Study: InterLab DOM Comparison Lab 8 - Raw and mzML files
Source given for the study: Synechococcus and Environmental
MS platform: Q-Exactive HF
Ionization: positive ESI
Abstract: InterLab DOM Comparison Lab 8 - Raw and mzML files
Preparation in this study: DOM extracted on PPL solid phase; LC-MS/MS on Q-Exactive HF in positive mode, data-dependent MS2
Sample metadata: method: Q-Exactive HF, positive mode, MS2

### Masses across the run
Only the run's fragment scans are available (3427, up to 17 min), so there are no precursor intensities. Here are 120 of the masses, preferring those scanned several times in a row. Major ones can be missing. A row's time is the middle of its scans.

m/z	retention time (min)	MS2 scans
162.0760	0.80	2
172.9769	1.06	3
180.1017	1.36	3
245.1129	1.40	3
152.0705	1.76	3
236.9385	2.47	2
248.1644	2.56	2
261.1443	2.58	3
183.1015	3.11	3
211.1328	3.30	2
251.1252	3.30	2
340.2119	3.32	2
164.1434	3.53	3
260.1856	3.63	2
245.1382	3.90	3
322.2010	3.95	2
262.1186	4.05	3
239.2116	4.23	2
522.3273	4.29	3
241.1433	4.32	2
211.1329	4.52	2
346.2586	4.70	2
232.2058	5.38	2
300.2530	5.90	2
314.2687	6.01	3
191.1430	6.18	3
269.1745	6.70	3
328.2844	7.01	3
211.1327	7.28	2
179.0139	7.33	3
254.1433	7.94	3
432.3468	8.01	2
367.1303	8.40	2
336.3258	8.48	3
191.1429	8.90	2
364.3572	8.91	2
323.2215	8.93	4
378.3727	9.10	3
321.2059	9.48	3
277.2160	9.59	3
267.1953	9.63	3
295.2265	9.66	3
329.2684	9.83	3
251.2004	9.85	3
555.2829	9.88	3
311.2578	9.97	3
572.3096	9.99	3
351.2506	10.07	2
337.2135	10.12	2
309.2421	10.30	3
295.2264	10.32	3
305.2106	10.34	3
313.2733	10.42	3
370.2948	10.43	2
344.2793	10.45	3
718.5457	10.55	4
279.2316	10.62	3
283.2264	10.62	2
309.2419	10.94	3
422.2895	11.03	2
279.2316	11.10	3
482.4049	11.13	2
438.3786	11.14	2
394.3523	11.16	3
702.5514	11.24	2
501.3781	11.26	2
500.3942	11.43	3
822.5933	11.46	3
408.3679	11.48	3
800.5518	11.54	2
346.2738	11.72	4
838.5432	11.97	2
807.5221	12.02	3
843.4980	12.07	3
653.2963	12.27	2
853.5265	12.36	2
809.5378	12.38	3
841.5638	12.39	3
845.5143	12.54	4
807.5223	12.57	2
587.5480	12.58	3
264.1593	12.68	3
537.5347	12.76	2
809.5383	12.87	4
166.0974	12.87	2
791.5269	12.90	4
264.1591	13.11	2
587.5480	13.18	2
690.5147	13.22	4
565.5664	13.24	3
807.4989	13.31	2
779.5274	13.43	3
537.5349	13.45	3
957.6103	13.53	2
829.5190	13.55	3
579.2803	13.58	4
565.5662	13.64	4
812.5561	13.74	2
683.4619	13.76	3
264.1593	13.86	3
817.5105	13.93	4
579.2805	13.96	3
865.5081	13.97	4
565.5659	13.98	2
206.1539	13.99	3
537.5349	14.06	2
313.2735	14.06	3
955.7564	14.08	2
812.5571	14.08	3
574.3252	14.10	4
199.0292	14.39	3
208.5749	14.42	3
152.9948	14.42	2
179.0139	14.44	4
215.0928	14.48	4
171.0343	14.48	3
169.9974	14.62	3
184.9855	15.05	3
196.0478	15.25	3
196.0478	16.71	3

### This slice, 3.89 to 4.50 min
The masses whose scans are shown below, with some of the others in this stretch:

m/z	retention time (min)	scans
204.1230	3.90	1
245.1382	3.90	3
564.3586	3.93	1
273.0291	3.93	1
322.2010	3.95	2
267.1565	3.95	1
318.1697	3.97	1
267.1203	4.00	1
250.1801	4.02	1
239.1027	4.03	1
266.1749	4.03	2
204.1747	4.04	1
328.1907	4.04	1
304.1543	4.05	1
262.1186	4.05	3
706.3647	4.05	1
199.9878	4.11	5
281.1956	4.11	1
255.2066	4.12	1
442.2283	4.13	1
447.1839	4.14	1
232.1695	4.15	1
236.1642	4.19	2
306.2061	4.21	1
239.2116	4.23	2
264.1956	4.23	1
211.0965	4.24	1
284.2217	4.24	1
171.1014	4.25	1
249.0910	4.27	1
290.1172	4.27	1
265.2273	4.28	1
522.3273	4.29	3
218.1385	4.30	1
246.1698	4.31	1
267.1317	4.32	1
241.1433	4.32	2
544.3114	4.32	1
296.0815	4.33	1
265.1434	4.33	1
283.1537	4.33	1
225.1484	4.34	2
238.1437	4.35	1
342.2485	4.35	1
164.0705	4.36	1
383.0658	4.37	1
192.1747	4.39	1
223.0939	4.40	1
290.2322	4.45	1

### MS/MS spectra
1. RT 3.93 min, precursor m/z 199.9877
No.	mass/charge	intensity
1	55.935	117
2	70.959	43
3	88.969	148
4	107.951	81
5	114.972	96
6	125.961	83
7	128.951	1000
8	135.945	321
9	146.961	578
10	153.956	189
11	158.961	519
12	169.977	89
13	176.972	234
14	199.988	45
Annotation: Reads as inorganic or metal-containing ion.

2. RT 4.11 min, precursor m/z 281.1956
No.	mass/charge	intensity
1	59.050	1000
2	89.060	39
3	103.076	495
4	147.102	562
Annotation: Likely formula C13H28O6 ([M+H]+, ion C13H29O6+).
Peak formulas, by exact mass: 147.102: C7H15O3+ (C6H14O3 lost); 103.076: C5H11O2+ (C8H18O4 lost); 59.050: C3H7O+

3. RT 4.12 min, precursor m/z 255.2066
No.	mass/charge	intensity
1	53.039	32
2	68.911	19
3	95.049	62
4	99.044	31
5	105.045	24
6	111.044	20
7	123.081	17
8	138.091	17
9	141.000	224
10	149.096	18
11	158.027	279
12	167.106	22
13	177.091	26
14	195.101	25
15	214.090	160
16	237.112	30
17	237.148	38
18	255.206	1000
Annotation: Small ions: 123.081 C8H11O+, 111.044 C6H7O2+, 99.044 C5H7O2+, 95.049 C6H7O+.

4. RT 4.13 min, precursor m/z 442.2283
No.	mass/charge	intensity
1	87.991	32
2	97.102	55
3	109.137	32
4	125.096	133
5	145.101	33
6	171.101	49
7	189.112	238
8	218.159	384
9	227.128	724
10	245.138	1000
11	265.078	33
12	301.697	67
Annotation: Tentatively the lipid MGMG 9:1;O2 (C18H32O11, [M+NH4]+).
Peak formulas, by exact mass: 245.138: C12H21O5+ (C6H15NO6 lost); 227.128: C12H19O4+; 189.112: C9H17O4+; 171.101: C9H15O3+; 125.096: C8H13O+; 97.102: C7H13+

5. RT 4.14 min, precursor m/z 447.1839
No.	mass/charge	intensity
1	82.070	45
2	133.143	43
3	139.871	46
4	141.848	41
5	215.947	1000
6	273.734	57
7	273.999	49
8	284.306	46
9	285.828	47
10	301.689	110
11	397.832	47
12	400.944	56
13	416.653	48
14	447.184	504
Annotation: Appears at about the same time as scan 4, and together they fit one molecule, C18H32O11, as [M+NH4]+ there and [M+Na]+ here. So this ion is probably C18H32NaO11+.

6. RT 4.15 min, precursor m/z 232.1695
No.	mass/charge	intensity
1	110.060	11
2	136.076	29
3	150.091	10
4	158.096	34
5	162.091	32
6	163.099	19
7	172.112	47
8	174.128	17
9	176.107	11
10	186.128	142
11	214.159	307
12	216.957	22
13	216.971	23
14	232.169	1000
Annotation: Likely formula C15H21NO ([M+H]+, ion C15H22NO+).
Peak formulas, by exact mass: 232.169: precursor; 214.159: C15H20N+ (H2O lost); 186.128: C13H16N+ (C2H6O lost); 174.128: C12H16N+ (C3H6O lost); 172.112: C12H14N+ (C3H8O lost); 162.091: C10H12NO+ (C5H10 lost); 158.096: C11H12N+ (C4H10O lost); 136.076: C8H10NO+ (C7H12 lost)

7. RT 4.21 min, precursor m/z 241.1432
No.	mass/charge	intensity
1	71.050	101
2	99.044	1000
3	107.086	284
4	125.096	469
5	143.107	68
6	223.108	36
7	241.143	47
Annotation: Likely formula C13H20O4 ([M+H]+, ion C13H21O4+).
Candidates for C13H20O4 [M+H]+, with the chance of each: 6,6-dimethylundecane-2,5,7,10-tetrone, CC(=O)CCC(=O)C(C)(C)C(=O)CCC(C)=O (in silico), p=0.13; tridecane-2,5,9,12-tetrone, CC(=O)CCC(=O)CCCC(=O)CCC(C)=O, p=0.08; CC12CCC3(OO1)C(C)(C)CCC(=O)C3(C)O2, p=0.03; none of these, p=0.76
Peak formulas, by exact mass: 241.143: precursor; 143.107: C8H15O2+ (C5H6O2 lost); 125.096: C8H13O+ (C5H8O3 lost); 107.086: C8H11+ (C5H10O4 lost); 99.044: C5H7O2+ (C8H14O2 lost); 71.050: C4H7O+ (C9H14O3 lost)

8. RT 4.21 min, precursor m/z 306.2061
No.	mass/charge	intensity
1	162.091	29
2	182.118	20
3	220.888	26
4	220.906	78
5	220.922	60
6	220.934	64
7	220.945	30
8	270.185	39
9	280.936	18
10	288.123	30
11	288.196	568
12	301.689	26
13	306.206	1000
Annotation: Likely formula C18H27NO3 ([M+H]+, ion C18H28NO3+).
Candidates for C18H27NO3 [M+H]+, with the chance of each: COc1cc2c(cc1O)CCN1CC(CC(C)C)C(O)CC21, p=0.11; CC(C)CC1CN2CCc3cc(O)c(CO)cc3C2CC1O, p=0.07; CC(C)CC1CN2CCc3cc(CO)c(O)cc3C2CC1O, p=0.06; CC(=O)C1=C2C3CC(O)C4CCCN(CC1)C24CC(C)C3O, p=0.06; none of these, p=0.70
Peak formulas, by exact mass: 306.206: precursor; 288.196: C18H26NO2+ (H2O lost); 270.185: C18H24NO+ (2 H2O lost); 162.091: C10H12NO+ (C8H16O2 lost)

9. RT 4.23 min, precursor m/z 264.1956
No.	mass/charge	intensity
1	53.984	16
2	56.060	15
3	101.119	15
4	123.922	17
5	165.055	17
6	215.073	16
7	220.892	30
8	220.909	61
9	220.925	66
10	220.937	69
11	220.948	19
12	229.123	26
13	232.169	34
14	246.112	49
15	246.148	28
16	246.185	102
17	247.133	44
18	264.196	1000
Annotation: Tentative composition C16H26NO2+.

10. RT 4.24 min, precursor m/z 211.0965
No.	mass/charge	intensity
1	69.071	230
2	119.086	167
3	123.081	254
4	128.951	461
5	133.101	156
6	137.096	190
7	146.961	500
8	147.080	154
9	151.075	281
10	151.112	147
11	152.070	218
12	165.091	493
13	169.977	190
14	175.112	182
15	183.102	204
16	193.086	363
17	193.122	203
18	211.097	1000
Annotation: The ion is C11H15O4+.
Peak formulas, by exact mass: 211.097: precursor; 193.086: C11H13O3+ (H2O lost); 183.102: C10H15O3+ (CO lost); 165.091: C10H13O2+ (CH2O2 lost); 151.075: C9H11O2+ (C2H4O2 lost); 147.080: C10H11O+ (CH2O2 + H2O lost); 137.096: C9H13O+ (C2H2O3 lost); 133.101: C10H13+ (CH2O4 lost); 123.081: C8H11O+ (C3H4O3 lost); 119.086: C9H11+ (C2H4O4 lost); 69.071: C5H9+ (C6H6O4 lost)

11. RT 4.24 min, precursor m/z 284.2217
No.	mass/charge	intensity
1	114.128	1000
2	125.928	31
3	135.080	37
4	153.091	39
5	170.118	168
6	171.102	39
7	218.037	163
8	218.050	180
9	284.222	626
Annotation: The ion is C16H30NO3+.
Peak formulas, by exact mass: 284.222: precursor; 170.118: C9H16NO2+ (C7H14O lost); 114.128: C7H16N+ (C9H14O3 lost)

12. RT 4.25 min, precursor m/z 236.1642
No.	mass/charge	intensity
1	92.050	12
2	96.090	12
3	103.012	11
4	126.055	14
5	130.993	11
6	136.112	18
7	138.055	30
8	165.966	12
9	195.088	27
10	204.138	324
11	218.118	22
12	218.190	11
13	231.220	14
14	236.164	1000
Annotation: Likely formula C14H21NO2 ([M+H]+, ion C14H22NO2+).
Peak formulas, by exact mass: 236.164: precursor; 204.138: C13H18NO+ (CH4O lost); 138.055: C7H8NO2+ (C7H14 lost); 136.112: C9H14N+ (C5H8O2 lost); 126.055: C6H8NO2+ (C8H14 lost)

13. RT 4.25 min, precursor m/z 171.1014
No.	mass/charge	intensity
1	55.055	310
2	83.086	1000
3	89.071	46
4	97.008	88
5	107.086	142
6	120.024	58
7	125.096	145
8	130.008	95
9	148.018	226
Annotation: The ion is C9H15O3+.
Peak formulas, by exact mass: 125.096: C8H13O+ (CH2O2 lost); 107.086: C8H11+ (CH2O2 + H2O lost); 83.086: C6H11+ (C3H4O3 lost); 55.055: C4H7+ (C5H8O3 lost)

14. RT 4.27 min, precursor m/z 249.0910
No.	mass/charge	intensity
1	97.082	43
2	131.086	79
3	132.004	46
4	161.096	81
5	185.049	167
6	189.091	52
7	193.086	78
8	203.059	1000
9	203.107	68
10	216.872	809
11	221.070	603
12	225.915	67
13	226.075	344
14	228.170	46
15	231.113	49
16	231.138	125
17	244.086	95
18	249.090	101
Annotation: Unassigned.

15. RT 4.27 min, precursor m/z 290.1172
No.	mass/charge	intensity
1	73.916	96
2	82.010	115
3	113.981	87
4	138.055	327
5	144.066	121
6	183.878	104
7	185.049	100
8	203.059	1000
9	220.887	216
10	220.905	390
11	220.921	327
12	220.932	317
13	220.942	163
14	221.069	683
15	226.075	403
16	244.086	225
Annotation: Small ions: 144.066 C6H10NO3+, 138.055 C7H8NO2+.

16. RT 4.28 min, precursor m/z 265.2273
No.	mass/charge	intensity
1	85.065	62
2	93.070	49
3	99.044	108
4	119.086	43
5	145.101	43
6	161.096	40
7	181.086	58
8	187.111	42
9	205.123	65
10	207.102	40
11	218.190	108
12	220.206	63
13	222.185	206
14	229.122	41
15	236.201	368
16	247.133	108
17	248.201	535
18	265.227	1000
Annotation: Tentative composition C16H29N2O+.
Peak formulas, by exact mass: 265.227: precursor; 248.201: C16H26NO+ (NH3 lost); 236.201: C15H26NO+ (CH3N lost); 222.185: C14H24NO+ (C2H5N lost); 220.206: C15H26N+ (CH3NO lost); 218.190: C15H24N+ (CH5NO lost); 145.101: C11H13+; 119.086: C9H11+ (C7H18N2O lost); 93.070: C7H9+ (C9H20N2O lost); 85.065: C5H9O+ (C11H20N2 lost)

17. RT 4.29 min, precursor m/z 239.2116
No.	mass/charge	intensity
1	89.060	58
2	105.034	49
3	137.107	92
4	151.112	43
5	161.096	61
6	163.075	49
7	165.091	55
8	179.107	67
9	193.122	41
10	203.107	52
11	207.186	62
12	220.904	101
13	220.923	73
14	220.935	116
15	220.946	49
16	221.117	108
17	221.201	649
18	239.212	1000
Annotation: Likely formula C14H26N2O ([M+H]+, ion C14H27N2O+). A better scan would help confirm this.
Peak formulas, by exact mass: 239.212: precursor; 221.201: C14H25N2+ (H2O lost); 207.186: C13H23N2+ (CH4O lost); 151.112: C10H15O+ (C4H12N2 lost); 137.107: C8H13N2+ (C6H14O lost); 105.034: C7H5O+

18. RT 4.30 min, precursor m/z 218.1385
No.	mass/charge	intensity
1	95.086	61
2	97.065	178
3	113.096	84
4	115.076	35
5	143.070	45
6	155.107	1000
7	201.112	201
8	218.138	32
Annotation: The ion is C10H20NO4+.
Peak formulas, by exact mass: 218.138: precursor; 201.112: C10H17O4+ (NH3 lost); 155.107: C9H15O2+ (CH5NO2 lost); 143.070: C7H11O3+ (C3H9NO lost); 113.096: C7H13O+ (C3H7NO3 lost); 97.065: C6H9O+ (C4H11NO3 lost); 95.086: C7H11+ (C3H9NO4 lost)

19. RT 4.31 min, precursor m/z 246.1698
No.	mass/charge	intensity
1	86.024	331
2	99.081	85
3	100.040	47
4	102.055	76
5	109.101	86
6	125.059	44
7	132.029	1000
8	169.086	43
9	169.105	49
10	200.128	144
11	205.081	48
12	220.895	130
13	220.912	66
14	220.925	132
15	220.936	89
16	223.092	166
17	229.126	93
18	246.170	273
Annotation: The ion is C12H24NO4+.
Peak formulas, by exact mass: 246.170: precursor; 200.128: C10H18NO3+ (C2H6O lost); 169.086: C9H13O3+; 132.029: C4H6NO4+ (C8H18 lost); 125.059: C7H9O2+; 109.101: C8H13+ (C4H11NO4 lost); 102.055: C4H8NO2+ (C8H16O2 lost); 100.040: C4H6NO2+ (C8H18O2 lost); 99.081: C6H11O+ (C6H13NO3 lost); 86.024: C3H4NO2+ (C9H20O2 lost)

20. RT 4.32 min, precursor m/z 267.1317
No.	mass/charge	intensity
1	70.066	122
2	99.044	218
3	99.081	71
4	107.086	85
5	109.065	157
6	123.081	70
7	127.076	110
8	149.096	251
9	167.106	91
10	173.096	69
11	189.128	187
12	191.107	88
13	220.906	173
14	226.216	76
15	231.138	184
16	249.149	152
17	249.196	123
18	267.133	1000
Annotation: Small ions: 127.076 C7H11O2+, 123.081 C8H11O+, 109.065 C7H9O+, 107.086 C8H11+, 99.081 C6H11O+, 99.044 C5H7O2+.

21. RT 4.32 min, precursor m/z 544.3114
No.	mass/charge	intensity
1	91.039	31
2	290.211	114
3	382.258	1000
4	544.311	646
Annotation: Tentative composition C27H46NO10+.
Peak formulas, by exact mass: 544.311: precursor; 382.258: C21H36NO5+ (C6H10O5 lost); 290.211: C18H28NO2+

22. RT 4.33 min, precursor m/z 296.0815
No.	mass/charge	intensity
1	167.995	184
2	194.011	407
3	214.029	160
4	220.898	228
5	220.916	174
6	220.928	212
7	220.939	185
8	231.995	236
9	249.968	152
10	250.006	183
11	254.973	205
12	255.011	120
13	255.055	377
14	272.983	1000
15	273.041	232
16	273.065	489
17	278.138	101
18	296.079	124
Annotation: Probably not a sample metabolite as such: iron adduct ion, FeC9H23N3O2Cl+.

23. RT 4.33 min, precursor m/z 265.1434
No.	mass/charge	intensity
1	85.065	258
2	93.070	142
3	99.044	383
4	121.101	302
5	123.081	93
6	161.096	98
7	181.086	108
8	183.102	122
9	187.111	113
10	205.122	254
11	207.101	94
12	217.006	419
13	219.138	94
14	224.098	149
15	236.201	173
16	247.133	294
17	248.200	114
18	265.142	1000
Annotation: The ion is C15H21O4+.
Peak formulas, by exact mass: 265.142: precursor; 247.133: C15H19O3+ (H2O lost); 219.138: C14H19O2+ (CH2O2 lost); 207.101: C12H15O3+ (C3H6O lost); 205.122: C13H17O2+ (C2H4O2 lost); 187.111: C13H15O+ (C2H6O3 lost); 183.102: C10H15O3+ (C5H6O lost); 181.086: C10H13O3+ (C5H8O lost); 161.096: C11H13O+ (C4H8O3 lost); 123.081: C8H11O+ (C7H10O3 lost); 121.101: C9H13+ (C6H8O4 lost); 99.044: C5H7O2+ (C10H14O2 lost); 93.070: C7H9+ (C8H12O4 lost); 85.065: C5H9O+ (C10H12O3 lost)

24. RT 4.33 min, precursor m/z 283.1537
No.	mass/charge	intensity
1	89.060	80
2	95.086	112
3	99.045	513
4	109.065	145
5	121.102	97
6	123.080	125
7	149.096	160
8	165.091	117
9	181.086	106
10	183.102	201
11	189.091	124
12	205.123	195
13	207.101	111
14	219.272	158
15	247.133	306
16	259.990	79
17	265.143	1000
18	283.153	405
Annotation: The ion is C15H23O5+. This ion alone may not settle the call.
Peak formulas, by exact mass: 283.153: precursor; 265.143: C15H21O4+ (H2O lost); 247.133: C15H19O3+ (2 H2O lost); 207.101: C12H15O3+ (C3H8O2 lost); 205.123: C13H17O2+ (C2H6O3 lost); 189.091: C12H13O2+; 183.102: C10H15O3+ (C5H8O2 lost); 181.086: C10H13O3+ (C5H10O2 lost); 165.091: C10H13O2+ (C5H10O3 lost); 149.096: C10H13O+ (C5H10O4 lost); 123.080: C8H11O+ (C7H12O4 lost); 121.102: C9H13+ (C6H10O5 lost); 109.065: C7H9O+ (C8H14O4 lost); 99.045: C5H7O2+ (C10H16O3 lost); 95.086: C7H11+ (C8H12O5 lost); 89.060: C4H9O2+ (C11H14O3 lost)

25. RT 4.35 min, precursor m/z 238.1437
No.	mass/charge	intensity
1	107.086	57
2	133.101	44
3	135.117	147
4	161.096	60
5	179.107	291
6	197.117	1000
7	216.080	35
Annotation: The ion is C13H20NO3+.
Peak formulas, by exact mass: 197.117: C11H17O3+ (C2H3N lost); 179.107: C11H15O2+ (C2H5NO lost); 161.096: C11H13O+ (C2H7NO2 lost); 135.117: C10H15+ (C3H5NO3 lost); 133.101: C10H13+ (C3H7NO3 lost); 107.086: C8H11+ (C5H9NO3 lost)

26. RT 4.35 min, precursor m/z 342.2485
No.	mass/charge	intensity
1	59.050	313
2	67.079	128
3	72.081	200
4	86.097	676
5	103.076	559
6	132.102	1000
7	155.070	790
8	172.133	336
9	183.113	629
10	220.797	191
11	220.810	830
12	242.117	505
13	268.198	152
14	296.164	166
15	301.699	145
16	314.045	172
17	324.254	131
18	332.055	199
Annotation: Small ions: 132.102 C6H14NO2+, 103.076 C5H11O2+, 86.097 C5H12N+.

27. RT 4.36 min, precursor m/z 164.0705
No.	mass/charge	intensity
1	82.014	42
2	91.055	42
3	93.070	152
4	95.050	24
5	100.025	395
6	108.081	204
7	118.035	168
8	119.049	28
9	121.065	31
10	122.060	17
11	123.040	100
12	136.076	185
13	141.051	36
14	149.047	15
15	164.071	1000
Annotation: The ion is C9H10NO2+. A better scan would help confirm this.

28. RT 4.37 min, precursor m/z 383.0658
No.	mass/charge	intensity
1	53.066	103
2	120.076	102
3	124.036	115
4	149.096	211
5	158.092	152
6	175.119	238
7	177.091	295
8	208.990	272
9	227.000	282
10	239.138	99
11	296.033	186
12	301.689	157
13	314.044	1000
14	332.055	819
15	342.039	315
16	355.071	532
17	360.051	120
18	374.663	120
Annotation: Neutral losses: CO to 355.071. Small ions: 158.092 C6H12N3O2+, 149.096 C10H13O+.

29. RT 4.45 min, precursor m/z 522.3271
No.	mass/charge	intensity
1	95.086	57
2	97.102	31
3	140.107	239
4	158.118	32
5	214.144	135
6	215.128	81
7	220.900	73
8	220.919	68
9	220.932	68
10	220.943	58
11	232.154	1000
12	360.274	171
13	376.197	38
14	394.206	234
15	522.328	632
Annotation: Likely formula C25H47NO10 ([M+H]+, ion C25H48NO10+).
Peak formulas, by exact mass: 522.328: precursor; 360.274: C19H38NO5+ (C6H10O5 lost); 232.154: C11H22NO4+; 215.128: C11H19O4+; 214.144: C11H20NO3+; 140.107: C8H14NO+; 95.086: C7H11+

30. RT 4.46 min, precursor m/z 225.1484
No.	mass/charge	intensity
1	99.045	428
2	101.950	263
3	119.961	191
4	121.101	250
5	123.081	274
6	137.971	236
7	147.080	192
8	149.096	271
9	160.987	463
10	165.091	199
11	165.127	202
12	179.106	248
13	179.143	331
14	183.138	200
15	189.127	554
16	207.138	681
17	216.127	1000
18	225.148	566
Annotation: Likely formula C13H20O3 ([M+H]+, ion C13H21O3+).
Peak formulas, by exact mass: 225.148: precursor; 207.138: C13H19O2+ (H2O lost); 189.127: C13H17O+ (2 H2O lost); 183.138: C11H19O2+ (C2H2O lost); 179.143: C12H19O+ (CH2O2 lost); 179.106: C11H15O2+ (C2H6O lost); 165.127: C11H17O+ (C2H4O2 lost); 165.091: C10H13O2+ (C3H8O lost); 149.096: C10H13O+ (C3H8O2 lost); 147.080: C10H11O+; 123.081: C8H11O+ (C5H10O2 lost); 121.101: C9H13+ (C4H8O3 lost); 99.045: C5H7O2+ (C8H14O lost)

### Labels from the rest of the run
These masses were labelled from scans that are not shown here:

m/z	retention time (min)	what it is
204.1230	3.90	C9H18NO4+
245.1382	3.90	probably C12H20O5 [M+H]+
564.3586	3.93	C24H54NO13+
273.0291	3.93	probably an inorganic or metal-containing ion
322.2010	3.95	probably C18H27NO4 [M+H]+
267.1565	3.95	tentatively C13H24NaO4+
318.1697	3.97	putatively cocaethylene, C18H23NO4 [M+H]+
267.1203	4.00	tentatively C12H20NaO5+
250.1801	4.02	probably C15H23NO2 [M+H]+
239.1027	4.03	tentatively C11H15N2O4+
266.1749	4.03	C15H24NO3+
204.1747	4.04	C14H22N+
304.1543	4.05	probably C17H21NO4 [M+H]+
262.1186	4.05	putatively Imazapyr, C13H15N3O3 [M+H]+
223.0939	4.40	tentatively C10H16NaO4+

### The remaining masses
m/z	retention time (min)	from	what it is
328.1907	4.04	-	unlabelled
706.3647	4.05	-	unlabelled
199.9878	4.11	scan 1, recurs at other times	probably an inorganic or metal-containing ion (perhaps background, or a peak's tail)
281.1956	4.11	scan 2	probably C13H28O6 [M+H]+
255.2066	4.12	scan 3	unlabelled
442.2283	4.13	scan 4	tentatively MGMG 9:1;O2, C18H32O11 [M+NH4]+
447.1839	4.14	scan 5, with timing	probably [M+Na]+ of the molecule that gives 442.2283 (tentatively MGMG 9:1;O2)
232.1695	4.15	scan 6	probably C15H21NO [M+H]+
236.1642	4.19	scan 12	probably C14H21NO2 [M+H]+
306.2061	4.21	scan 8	probably C18H27NO3 [M+H]+
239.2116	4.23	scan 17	probably C14H26N2O [M+H]+
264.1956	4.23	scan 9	tentatively C16H26NO2+
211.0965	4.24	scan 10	C11H15O4+
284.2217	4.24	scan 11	C16H30NO3+
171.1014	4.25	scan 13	C9H15O3+
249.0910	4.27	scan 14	unlabelled
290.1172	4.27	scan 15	unlabelled
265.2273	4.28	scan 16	tentatively C16H29N2O+
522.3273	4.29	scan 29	probably C25H47NO10 [M+H]+
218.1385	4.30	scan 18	C10H20NO4+
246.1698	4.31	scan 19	C12H24NO4+
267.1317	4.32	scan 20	unlabelled
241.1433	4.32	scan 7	probably C13H20O4 [M+H]+
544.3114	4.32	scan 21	tentatively C27H46NO10+
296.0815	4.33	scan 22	probably an iron adduct ion
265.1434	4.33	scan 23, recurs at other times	C15H21O4+ (perhaps background, or a peak's tail)
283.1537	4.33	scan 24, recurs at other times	probably C15H23O5+ (perhaps background, or a peak's tail)
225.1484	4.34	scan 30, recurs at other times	probably C13H20O3 [M+H]+ (perhaps background, or a peak's tail)
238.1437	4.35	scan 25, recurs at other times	C13H20NO3+ (perhaps background, or a peak's tail)
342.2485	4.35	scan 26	unlabelled
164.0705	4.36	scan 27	probably C9H10NO2+
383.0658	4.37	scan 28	unlabelled
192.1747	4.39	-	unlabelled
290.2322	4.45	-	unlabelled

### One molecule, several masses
- At 4.13 min, 2 masses probably come from one molecule, tentatively MGMG 9:1;O2 (C18H32O11): 442.2283 [M+NH4]+ and 447.1839 [M+Na]+.